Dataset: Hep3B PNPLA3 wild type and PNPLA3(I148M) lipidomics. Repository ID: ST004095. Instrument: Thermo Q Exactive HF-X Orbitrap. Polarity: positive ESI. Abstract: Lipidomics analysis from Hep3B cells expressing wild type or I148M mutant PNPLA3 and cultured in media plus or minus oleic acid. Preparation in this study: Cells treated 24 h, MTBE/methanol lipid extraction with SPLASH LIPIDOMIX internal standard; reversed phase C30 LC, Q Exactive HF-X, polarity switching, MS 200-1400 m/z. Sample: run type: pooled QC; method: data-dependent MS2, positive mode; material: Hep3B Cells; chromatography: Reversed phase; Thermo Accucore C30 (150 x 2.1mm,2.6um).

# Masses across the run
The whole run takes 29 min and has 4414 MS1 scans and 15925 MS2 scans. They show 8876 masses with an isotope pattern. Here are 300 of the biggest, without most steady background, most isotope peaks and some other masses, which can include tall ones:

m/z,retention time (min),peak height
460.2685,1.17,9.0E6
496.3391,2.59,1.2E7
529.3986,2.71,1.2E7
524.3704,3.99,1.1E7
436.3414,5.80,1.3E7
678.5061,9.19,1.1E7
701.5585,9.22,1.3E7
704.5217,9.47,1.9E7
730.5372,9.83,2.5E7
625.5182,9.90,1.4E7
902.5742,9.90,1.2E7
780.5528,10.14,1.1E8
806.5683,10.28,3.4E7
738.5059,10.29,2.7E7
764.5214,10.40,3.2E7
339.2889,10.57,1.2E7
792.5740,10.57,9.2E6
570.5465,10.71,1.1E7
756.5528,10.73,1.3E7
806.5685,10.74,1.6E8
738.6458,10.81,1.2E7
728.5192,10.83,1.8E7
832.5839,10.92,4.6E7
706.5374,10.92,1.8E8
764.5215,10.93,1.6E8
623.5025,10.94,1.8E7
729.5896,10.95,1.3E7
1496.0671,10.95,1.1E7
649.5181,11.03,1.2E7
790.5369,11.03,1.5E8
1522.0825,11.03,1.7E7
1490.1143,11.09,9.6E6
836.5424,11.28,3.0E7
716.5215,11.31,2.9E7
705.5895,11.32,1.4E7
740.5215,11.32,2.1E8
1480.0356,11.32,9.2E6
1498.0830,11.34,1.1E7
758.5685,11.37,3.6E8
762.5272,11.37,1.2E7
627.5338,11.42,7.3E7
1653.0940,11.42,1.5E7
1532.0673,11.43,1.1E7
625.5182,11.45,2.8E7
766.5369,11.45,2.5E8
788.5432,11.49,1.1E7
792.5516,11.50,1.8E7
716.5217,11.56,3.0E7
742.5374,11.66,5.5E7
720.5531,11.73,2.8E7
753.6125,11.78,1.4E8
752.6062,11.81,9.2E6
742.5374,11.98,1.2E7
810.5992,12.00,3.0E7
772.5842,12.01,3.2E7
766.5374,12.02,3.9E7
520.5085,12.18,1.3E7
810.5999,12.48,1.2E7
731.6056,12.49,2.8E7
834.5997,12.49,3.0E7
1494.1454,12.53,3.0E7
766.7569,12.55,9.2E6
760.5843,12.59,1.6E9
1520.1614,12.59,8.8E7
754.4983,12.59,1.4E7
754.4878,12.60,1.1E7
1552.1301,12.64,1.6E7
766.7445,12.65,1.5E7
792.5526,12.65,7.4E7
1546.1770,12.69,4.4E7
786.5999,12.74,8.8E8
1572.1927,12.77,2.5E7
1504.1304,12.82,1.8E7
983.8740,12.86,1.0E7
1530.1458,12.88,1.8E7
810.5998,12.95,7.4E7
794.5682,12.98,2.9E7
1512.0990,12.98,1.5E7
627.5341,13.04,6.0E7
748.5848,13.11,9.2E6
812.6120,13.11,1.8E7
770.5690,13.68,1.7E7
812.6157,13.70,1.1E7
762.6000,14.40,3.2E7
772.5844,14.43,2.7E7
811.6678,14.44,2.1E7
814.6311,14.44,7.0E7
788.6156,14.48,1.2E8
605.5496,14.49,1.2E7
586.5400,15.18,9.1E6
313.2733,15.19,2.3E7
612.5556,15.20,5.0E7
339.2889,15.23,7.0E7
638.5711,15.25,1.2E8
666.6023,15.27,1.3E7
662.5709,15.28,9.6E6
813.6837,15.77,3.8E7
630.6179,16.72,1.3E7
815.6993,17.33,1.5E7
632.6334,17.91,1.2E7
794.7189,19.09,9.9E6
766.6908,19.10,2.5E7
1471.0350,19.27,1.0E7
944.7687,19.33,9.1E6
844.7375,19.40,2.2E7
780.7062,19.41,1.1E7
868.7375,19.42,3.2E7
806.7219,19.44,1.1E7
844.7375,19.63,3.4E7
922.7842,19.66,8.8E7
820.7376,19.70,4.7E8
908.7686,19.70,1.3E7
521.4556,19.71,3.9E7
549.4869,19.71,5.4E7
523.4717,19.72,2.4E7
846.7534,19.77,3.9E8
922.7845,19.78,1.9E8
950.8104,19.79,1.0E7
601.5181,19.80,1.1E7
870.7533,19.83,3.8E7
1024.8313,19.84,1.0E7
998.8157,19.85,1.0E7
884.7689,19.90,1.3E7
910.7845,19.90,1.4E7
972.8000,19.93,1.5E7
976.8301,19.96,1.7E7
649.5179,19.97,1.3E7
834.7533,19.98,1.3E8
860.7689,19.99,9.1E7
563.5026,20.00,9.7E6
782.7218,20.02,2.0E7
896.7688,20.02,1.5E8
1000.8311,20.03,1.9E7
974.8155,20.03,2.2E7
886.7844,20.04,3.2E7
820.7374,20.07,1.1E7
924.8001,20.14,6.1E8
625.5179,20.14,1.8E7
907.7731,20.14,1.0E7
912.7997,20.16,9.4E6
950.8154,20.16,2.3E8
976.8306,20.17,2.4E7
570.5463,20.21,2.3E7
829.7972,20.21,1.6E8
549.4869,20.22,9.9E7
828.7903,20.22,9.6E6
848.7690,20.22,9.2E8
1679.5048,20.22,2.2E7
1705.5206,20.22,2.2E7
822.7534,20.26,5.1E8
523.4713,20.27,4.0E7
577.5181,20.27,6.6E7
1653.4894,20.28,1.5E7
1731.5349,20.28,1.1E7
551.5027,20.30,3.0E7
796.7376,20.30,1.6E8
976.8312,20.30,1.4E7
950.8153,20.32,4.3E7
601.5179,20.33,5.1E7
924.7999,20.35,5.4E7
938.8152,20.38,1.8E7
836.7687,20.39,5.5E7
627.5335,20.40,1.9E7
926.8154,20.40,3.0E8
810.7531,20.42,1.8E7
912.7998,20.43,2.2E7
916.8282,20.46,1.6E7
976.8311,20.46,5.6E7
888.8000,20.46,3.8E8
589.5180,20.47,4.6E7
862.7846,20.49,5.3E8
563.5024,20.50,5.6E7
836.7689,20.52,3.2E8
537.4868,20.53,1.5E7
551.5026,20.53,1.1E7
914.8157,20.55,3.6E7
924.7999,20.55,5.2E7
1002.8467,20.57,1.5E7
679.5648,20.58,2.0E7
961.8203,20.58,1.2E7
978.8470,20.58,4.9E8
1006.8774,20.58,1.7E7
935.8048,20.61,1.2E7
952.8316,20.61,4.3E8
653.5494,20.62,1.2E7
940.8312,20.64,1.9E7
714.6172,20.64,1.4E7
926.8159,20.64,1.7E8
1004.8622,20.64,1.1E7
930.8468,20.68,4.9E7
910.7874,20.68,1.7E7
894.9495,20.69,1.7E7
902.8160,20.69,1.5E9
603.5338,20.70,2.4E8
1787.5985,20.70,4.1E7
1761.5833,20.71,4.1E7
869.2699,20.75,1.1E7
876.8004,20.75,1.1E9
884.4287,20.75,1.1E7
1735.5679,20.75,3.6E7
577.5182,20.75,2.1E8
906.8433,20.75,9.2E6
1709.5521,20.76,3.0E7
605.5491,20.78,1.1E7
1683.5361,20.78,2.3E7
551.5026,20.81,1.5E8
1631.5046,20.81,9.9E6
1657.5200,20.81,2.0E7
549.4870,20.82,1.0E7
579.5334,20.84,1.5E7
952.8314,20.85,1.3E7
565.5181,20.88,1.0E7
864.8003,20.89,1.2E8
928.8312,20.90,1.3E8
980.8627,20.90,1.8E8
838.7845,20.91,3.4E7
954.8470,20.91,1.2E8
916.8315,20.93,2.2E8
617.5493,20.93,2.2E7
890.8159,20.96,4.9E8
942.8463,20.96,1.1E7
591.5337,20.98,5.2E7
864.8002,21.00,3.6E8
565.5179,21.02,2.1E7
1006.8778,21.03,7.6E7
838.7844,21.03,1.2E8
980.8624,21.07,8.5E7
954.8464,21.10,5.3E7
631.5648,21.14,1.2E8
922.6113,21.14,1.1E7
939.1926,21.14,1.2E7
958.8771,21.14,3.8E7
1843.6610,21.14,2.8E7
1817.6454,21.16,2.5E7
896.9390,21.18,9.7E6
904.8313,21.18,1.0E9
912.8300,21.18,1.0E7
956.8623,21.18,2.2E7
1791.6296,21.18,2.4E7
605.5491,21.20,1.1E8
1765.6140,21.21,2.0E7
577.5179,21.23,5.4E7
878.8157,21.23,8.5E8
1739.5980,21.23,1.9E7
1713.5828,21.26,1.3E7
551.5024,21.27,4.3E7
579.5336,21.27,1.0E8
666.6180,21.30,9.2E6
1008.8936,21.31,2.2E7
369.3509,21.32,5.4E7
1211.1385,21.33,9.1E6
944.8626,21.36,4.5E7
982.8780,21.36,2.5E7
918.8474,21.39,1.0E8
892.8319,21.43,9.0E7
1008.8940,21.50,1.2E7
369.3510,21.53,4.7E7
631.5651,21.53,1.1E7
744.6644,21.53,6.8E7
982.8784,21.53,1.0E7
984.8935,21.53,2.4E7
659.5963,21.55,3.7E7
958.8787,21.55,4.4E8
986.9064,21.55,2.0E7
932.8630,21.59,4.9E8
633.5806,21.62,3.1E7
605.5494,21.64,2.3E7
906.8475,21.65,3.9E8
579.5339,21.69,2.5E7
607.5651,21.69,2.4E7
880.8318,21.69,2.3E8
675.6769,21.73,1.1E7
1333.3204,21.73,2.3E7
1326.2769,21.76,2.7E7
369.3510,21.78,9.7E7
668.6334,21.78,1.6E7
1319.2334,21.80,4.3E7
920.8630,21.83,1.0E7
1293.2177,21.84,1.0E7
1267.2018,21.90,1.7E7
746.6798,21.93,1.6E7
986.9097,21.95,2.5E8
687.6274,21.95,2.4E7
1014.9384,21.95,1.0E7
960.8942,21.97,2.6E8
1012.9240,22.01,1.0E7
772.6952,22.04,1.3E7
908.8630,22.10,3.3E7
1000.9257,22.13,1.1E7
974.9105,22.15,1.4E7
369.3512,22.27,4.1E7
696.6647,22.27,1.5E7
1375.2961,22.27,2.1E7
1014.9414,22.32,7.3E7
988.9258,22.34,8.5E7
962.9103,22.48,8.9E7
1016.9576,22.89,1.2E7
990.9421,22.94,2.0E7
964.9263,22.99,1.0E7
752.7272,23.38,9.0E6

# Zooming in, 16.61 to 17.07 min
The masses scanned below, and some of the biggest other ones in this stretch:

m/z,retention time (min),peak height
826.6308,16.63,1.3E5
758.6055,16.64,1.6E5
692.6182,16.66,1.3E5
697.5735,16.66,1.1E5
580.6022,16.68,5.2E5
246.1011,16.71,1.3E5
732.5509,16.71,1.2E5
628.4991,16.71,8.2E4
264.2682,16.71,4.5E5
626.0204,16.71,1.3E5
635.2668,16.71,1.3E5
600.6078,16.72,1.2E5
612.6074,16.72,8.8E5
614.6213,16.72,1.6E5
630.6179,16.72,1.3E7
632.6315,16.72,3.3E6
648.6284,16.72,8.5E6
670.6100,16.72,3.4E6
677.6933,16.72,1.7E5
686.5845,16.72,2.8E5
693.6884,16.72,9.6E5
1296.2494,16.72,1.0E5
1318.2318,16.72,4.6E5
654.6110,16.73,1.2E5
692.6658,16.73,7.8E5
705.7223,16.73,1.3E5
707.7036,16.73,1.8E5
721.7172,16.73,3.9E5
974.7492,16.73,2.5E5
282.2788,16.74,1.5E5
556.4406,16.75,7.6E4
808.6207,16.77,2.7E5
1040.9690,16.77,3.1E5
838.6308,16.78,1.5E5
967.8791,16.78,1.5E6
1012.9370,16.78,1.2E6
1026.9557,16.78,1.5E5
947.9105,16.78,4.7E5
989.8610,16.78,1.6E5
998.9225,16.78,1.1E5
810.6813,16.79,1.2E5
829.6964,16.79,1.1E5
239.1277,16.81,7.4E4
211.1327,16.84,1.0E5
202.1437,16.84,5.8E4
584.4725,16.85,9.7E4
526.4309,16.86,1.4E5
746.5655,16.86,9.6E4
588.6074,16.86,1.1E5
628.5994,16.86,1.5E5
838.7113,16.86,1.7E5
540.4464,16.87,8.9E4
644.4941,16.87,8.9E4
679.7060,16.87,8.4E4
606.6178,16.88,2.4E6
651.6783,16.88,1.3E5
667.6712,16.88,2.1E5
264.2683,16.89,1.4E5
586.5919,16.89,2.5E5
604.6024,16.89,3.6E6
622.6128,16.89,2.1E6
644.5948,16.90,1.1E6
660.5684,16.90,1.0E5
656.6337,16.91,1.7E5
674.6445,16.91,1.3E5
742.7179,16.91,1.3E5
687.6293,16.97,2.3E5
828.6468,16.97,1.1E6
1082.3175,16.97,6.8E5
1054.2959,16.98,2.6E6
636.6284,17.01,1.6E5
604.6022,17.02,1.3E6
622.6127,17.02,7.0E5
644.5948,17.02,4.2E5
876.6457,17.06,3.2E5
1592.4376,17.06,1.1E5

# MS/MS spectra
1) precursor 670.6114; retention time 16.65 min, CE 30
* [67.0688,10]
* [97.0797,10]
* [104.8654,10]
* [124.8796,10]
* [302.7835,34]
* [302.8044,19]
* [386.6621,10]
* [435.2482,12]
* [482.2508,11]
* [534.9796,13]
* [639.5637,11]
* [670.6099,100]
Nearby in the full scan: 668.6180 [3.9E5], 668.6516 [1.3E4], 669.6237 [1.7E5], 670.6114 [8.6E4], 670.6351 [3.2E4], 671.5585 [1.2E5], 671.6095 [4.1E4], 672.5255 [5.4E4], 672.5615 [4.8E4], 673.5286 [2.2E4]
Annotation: Ion formula C42H81NNaO3+; adduct and structure open. Another ion of the same compound would help confirm this.

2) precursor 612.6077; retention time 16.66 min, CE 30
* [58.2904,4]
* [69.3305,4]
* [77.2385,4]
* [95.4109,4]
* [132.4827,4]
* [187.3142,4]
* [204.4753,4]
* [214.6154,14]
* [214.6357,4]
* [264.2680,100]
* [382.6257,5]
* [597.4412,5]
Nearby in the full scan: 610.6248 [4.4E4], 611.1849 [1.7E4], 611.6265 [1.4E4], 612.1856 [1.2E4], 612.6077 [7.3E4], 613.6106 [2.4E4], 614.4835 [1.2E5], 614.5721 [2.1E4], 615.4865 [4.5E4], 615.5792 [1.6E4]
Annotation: Ion formula probably C42H78NO+. Another ion of the same compound would help confirm this.

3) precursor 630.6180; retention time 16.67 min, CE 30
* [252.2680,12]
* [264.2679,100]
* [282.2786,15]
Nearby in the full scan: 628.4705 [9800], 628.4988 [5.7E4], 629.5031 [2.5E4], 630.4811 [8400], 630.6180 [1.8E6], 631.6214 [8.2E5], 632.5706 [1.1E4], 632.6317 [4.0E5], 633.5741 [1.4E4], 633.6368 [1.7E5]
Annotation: Lipid: Cer 18:1;O2/24:1 (C42H81NO3, [M+H-H2O]+).

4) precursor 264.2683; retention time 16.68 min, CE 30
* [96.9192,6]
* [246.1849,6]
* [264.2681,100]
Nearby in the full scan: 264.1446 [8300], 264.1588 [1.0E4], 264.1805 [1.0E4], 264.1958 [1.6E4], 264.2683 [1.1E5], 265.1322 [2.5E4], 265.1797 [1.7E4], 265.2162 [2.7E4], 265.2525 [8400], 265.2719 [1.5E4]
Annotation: Ion formula probably C18H34N+. Possibly formed in the source.

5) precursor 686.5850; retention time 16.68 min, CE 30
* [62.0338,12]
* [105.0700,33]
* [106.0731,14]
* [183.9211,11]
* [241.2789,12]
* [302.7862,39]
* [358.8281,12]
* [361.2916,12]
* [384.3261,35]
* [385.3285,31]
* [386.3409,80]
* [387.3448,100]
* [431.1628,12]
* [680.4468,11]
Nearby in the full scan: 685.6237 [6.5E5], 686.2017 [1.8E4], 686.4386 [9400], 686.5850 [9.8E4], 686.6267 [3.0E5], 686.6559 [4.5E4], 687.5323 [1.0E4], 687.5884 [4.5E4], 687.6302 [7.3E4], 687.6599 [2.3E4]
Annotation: Appears at about the same time as scan 1, and together they fit one molecule, C42H81NO3, as [M+Na]+ there and [M+K]+ here. So this ion is probably C42H81KNO3+.

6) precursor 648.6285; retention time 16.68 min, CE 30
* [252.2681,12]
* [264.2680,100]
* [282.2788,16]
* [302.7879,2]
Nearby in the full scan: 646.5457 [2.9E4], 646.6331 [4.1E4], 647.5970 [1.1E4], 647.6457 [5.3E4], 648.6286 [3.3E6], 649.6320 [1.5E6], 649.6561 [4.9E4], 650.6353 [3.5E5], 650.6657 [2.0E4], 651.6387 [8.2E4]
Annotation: Elutes with scan 1, and together they fit one molecule, C42H81NO3, as [M+Na]+ there and [M+H]+ here. [M+H]+ of Cer 18:1;O2/24:1, C42H81NO3 (rule-based lipid annotation).
Assigned peaks:
252.2681: C17H34N+
282.2788: C18H36NO+

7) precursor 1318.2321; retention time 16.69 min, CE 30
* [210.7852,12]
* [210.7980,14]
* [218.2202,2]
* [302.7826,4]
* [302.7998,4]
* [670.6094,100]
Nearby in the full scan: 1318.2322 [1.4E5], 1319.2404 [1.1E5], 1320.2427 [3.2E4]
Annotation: Comes out with scan 3, and the two masses fit one molecule, C42H81NO3, as [M+H-H2O]+ there and [2M+Na]+ here. The ion is then C84H162N2NaO6+.

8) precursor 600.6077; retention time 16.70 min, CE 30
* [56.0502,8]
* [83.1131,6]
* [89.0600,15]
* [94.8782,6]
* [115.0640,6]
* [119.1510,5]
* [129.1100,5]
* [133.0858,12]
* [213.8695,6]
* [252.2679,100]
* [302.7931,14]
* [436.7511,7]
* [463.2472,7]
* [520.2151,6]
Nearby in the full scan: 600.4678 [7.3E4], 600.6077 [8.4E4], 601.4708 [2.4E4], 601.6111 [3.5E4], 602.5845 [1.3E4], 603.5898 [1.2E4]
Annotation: Formula: undetermined. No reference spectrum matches.

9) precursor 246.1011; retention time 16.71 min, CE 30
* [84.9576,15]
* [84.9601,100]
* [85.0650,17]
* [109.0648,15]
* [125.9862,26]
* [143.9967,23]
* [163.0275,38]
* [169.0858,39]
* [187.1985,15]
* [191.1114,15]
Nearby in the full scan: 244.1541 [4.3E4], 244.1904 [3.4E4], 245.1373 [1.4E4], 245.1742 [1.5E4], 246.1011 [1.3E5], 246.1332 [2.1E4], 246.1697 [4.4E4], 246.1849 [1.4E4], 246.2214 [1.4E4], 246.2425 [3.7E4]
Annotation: Reads as calcium adduct ion (CaC9H20NO4+). A better scan would help confirm this. The spectrum may be mixed.

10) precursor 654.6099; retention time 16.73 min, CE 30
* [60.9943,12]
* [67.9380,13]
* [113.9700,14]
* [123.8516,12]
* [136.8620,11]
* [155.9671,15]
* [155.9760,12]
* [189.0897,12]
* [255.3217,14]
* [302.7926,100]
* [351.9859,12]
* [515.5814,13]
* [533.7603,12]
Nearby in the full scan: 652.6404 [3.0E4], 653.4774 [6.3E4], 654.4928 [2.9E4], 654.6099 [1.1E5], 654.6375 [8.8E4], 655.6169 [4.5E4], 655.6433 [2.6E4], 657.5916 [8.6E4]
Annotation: Likely inorganic or metal-containing ion. The spectrum may be mixed.

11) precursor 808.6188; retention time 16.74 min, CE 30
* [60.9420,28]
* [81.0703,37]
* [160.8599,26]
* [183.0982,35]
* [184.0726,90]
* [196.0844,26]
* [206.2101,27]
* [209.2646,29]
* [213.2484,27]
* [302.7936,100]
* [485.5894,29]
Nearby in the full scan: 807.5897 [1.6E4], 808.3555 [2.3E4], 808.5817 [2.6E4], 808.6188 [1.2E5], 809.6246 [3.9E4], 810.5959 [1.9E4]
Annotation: The ion is best explained as C47H87NO7P+.
Assigned peaks:
81.0703: C6H9+

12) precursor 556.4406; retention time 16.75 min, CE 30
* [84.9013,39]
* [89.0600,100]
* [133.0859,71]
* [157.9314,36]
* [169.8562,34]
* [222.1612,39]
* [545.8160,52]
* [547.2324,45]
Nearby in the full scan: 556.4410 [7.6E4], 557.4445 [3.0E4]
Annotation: Ion formula probably C28H62NO9+.
Assigned peaks:
89.0600: C4H9O2+
133.0859: C6H13O3+
222.1612: C14H22O2+•
Candidates for C28H58O9 [M+NH4]+, with the chance of each:
Octaethylene glycol monododecyl ether, CCCCCCCCCCCCOCCOCCOCCOCCOCCOCCOCCOCCO (49%)
other (51%)

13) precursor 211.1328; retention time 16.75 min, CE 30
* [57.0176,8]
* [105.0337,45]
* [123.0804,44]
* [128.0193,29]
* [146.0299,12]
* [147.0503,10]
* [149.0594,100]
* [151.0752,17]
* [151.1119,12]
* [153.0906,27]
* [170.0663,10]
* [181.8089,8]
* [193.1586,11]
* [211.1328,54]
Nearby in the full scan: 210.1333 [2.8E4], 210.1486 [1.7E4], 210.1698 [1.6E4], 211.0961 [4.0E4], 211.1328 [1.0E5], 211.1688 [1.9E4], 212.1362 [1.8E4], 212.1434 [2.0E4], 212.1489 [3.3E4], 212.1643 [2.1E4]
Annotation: C12H19O3+; most likely C12H18O3 as [M+H]+. No structure assigned.
Assigned peaks:
105.0337: C7H5O+
123.0804: C8H11O+
149.0594: C9H9O2+
151.0752: C9H11O2+
151.1119: C10H15O+
153.0906: C9H13O2+
211.1328: precursor

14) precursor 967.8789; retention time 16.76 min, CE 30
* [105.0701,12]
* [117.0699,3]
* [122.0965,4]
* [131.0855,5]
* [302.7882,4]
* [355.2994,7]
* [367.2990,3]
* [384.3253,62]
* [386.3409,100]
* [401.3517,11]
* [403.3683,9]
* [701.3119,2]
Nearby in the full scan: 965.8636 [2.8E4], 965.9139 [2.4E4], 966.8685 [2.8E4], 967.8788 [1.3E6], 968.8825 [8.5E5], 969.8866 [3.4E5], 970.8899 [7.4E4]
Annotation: Formula: undetermined. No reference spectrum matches.

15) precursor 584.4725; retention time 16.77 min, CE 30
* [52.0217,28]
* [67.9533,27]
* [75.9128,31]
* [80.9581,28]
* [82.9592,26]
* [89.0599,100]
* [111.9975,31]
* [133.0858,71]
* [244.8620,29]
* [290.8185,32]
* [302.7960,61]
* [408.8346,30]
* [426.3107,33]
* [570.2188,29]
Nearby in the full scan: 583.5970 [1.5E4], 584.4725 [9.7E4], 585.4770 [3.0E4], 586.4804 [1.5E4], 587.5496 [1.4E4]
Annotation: C30H66NO9+; most likely C30H62O9 as [M+NH4]+. No structure assigned. Much of the strong signal is not assigned to this ion.

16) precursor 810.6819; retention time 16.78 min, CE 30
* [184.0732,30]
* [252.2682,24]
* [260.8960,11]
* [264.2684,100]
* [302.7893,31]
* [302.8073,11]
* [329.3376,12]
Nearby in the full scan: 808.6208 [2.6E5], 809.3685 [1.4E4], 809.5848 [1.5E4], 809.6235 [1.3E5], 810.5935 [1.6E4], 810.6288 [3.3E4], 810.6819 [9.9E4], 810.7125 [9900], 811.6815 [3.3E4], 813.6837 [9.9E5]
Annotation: The fragments point to hexosylceramide: HexCer 18:1;O2/24:1, C48H91NO8, [M+H]+.
Assigned peaks:
252.2682: C17H34N+
264.2684: C18H34N+

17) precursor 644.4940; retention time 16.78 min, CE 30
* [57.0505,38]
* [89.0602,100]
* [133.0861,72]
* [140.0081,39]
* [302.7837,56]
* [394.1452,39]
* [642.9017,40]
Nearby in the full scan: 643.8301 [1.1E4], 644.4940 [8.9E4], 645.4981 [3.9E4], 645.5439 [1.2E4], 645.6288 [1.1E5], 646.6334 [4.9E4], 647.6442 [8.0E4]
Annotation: Ion formula probably C32H70NO11+. Much of the strong signal is not assigned to this ion.

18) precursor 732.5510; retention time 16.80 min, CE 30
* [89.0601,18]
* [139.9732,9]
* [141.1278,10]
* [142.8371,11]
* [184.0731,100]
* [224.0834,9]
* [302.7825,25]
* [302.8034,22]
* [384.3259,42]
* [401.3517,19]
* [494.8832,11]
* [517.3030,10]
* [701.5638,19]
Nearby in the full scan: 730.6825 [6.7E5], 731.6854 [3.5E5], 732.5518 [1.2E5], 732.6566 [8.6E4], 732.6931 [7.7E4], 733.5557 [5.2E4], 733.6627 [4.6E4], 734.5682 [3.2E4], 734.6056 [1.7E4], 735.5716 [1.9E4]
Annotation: Tentative formulas, best first: C40H79NO8P+, score 0.31. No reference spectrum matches. The spectrum may be mixed.

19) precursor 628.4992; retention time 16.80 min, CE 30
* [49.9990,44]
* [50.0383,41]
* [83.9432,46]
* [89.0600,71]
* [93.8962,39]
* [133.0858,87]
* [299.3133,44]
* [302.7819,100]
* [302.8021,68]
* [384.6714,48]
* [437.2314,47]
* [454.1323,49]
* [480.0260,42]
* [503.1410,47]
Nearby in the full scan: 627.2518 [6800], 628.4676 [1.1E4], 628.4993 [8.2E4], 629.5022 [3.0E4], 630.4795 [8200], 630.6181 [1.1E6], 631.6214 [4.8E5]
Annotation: Ion formula probably C32H70NO10+. A better scan would help confirm this. Much of the strong signal is not assigned to this ion.

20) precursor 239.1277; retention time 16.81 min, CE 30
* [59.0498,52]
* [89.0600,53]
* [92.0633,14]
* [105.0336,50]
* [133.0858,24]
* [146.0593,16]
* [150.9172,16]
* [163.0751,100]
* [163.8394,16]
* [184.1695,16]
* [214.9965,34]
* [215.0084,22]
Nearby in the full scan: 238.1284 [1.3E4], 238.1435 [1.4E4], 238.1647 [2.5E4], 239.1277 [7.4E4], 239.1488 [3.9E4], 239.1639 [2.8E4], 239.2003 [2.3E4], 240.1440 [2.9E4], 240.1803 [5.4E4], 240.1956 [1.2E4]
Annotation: Ion formula probably C13H19O4+. The call may need more than this one scan. The spectrum may be mixed.
Assigned peaks:
59.0498: C3H7O+
89.0600: C4H9O2+
105.0336: C7H5O+
133.0858: C6H13O3+
163.0751: C10H11O2+

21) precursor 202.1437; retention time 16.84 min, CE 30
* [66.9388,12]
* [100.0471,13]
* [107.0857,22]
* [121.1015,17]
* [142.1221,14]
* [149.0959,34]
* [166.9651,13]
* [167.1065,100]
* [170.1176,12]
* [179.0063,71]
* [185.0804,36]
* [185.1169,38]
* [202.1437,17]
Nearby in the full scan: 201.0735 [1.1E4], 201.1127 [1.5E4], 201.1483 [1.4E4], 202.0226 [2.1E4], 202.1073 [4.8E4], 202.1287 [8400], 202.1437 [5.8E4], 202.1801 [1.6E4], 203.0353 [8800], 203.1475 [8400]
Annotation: C10H20NO3+; most likely C10H16O3 as [M+NH4]+. No structure assigned. The spectrum may be mixed.
Assigned peaks:
107.0857: C8H11+
121.1015: C9H13+
149.0959: C10H13O+
167.1065: C10H15O2+
170.1176: C9H16NO2+
185.1169: C10H17O3+
202.1437: precursor

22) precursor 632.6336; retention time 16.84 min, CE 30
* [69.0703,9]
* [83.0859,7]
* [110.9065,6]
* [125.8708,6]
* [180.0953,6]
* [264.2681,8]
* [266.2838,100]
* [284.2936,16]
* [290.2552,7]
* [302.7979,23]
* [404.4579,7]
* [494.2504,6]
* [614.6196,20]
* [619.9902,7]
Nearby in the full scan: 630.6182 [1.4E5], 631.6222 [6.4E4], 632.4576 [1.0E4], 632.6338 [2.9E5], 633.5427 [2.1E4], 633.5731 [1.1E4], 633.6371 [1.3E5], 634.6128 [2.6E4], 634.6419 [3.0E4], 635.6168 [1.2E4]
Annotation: Formula: undetermined. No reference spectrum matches.

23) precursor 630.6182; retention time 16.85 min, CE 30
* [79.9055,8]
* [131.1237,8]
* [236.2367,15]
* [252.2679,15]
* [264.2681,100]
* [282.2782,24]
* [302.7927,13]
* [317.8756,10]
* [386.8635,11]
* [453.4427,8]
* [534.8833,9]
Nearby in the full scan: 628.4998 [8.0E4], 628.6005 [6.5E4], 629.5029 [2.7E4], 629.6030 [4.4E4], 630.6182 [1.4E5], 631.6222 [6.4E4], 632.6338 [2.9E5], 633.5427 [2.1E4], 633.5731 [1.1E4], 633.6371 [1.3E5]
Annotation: Precursor ion composition C42H80NO2+; no structure assigned.

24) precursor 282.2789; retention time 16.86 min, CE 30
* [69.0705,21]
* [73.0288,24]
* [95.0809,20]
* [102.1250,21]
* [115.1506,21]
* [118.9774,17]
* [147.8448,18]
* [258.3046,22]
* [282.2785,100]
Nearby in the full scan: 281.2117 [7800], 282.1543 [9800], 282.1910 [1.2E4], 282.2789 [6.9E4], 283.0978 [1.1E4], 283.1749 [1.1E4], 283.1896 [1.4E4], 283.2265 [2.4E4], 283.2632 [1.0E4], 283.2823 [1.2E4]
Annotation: Comes out with scan 6, whose fragments include this mass, so it may be a piece broken off in the ion source. Without that clue: Ion formula probably C18H36NO+. Possibly formed in the source. Much of the strong signal is not assigned to this ion.

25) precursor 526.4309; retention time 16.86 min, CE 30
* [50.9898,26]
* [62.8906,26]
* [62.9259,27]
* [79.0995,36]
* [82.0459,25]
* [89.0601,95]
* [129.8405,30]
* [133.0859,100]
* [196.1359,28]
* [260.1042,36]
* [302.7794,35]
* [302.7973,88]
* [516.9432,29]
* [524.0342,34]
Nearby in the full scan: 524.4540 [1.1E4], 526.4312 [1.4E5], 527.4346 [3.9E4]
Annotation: Ion formula C27H60NO8+; adduct and structure open. A better scan would help confirm this. Much of the strong signal is not assigned to this ion.

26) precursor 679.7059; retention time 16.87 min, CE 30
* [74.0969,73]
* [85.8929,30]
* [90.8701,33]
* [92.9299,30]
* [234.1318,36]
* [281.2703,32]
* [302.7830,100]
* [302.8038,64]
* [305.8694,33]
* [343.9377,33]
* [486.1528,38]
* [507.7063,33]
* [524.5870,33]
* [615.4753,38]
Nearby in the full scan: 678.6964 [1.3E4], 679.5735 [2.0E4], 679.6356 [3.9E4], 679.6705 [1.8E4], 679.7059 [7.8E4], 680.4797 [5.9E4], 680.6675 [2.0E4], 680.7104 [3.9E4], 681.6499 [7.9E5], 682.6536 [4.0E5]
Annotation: Likely inorganic or metal-containing ion.

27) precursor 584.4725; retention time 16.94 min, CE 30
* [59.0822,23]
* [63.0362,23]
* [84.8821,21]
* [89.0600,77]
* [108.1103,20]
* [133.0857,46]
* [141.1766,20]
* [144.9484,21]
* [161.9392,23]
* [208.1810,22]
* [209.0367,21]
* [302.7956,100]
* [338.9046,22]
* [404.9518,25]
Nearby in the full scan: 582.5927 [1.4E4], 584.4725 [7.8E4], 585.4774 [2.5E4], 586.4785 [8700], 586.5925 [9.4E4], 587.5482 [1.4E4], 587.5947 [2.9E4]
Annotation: C30H66NO9+; most likely C30H62O9 as [M+NH4]+. No structure assigned. Much of the strong signal is not assigned to this ion.

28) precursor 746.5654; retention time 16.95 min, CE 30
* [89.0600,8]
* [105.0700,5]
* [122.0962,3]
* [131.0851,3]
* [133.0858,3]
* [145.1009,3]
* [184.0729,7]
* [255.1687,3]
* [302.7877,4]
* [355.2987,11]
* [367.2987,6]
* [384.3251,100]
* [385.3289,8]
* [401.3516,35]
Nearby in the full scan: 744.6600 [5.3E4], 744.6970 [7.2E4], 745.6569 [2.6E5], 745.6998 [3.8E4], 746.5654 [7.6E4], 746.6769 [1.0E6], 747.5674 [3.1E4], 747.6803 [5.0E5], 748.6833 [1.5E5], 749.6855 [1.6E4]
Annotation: Formula: undetermined. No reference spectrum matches. The spectrum may be mixed.

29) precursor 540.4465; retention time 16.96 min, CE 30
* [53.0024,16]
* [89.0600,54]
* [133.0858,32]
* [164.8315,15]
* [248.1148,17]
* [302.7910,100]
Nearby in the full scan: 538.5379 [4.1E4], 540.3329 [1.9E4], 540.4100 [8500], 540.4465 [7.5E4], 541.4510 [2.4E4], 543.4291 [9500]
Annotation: Ion formula probably C28H62NO8+.

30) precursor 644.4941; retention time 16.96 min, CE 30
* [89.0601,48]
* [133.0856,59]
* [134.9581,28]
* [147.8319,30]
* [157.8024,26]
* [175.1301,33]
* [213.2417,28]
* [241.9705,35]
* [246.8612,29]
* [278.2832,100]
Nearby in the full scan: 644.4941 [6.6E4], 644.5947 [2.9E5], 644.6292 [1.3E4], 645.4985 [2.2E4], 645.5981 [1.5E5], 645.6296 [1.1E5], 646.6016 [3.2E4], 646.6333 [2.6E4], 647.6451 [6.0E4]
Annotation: Ion formula probably C32H70NO11+. A better scan would help confirm this. The spectrum may be mixed.

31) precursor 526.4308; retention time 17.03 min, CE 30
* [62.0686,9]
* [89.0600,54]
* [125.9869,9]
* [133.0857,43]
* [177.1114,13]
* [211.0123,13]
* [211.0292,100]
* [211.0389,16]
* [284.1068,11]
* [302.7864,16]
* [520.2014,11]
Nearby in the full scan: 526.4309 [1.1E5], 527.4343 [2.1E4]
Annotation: C27H60NO8+; most likely C27H56O8 as [M+NH4]+. No structure assigned.

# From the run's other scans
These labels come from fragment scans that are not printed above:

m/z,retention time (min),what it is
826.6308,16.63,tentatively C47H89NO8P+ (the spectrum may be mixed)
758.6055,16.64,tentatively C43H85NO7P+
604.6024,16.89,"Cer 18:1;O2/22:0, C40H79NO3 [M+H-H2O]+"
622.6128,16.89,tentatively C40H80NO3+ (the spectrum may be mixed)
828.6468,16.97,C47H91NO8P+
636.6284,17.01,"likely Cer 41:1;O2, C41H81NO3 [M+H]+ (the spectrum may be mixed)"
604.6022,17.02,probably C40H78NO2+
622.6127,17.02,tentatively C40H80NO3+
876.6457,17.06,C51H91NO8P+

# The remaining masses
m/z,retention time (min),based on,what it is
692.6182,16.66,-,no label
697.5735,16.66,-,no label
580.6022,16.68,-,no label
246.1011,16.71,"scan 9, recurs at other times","probably a calcium adduct ion (perhaps background, or a peak's tail)"
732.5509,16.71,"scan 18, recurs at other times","no label (perhaps background, or a peak's tail)"
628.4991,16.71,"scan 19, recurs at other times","tentatively C32H70NO10+ (the spectrum may be mixed) (perhaps background, or a peak's tail)"
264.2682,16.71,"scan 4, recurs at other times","tentatively C18H34N+ (perhaps background, or a peak's tail)"
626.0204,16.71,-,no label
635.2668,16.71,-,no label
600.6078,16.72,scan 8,no label
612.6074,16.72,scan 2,tentatively C42H78NO+
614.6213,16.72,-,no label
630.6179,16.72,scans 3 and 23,"Cer 18:1;O2/24:1, C42H81NO3 [M+H-H2O]+"
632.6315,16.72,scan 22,no label
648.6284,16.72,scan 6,"Cer 18:1;O2/24:1, C42H81NO3 [M+H]+"
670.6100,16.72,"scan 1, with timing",probably [M+Na]+ of the molecule that gives 648.6284 (Cer 18:1;O2/24:1)
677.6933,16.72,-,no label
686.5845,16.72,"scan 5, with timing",probably [M+K]+ of the molecule that gives 648.6284 (Cer 18:1;O2/24:1)
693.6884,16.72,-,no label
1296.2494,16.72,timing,probably [2M+H]+ of the molecule that gives 648.6284 (Cer 18:1;O2/24:1)
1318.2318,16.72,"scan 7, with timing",probably [2M+Na]+ of the molecule that gives 648.6284 (Cer 18:1;O2/24:1)
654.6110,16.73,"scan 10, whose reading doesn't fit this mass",no label
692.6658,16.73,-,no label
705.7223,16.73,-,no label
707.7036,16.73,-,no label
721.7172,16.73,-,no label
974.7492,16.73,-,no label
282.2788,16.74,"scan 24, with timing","C18H36NO+, probably an in-source fragment of the molecule that gives 648.6284 (Cer 18:1;O2/24:1)"
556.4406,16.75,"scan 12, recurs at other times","tentatively C28H62NO9+ (perhaps background, or a peak's tail)"
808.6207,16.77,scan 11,C47H87NO7P+
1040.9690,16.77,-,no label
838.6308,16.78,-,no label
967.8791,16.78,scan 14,no label
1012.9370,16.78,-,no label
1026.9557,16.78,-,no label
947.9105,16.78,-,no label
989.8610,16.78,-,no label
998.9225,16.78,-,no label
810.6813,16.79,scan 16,"HexCer 18:1;O2/24:1, C48H91NO8 [M+H]+"
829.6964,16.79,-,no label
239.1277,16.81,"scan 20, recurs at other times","tentatively C13H19O4+ (the spectrum may be mixed) (perhaps background, or a peak's tail)"
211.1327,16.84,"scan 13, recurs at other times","probably C12H18O3 [M+H]+ (perhaps background, or a peak's tail)"
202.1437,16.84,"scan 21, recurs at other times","probably C10H16O3 [M+NH4]+ (the spectrum may be mixed) (perhaps background, or a peak's tail)"
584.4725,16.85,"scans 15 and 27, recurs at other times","probably C30H62O9 [M+NH4]+ (the spectrum may be mixed) (perhaps background, or a peak's tail)"
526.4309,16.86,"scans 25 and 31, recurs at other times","probably C27H56O8 [M+NH4]+ (perhaps background, or a peak's tail)"
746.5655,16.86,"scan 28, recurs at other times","no label (perhaps background, or a peak's tail)"
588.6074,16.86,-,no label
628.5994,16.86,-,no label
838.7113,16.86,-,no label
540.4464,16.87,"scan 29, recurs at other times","tentatively C28H62NO8+ (perhaps background, or a peak's tail)"
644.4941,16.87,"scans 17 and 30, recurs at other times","tentatively C32H70NO11+ (the spectrum may be mixed) (perhaps background, or a peak's tail)"
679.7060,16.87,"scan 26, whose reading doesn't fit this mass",no label
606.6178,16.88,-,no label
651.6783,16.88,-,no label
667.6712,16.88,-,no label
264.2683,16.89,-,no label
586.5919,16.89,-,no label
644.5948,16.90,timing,probably [M+Na]+ of the molecule that gives 622.6128 (tentatively C40H79NO3)
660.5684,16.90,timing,probably [M+K]+ of the molecule that gives 622.6128 (tentatively C40H79NO3)
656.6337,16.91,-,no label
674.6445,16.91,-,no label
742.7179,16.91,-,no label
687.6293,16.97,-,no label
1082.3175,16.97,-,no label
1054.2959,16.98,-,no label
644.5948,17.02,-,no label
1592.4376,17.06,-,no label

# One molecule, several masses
- At 16.72 min, 6 masses probably come from one molecule, Cer 18:1;O2/24:1 (C42H81NO3): 648.6284 [M+H]+, 670.6100 [M+Na]+, 686.5845 [M+K]+, 1296.2494 [2M+H]+, 1318.2318 [2M+Na]+ and 282.2788 fragment.
- At 16.89 min, 3 masses probably come from one molecule, C40H79NO3: 622.6128 [M+H]+, 644.5948 [M+Na]+ and 660.5684 [M+K]+.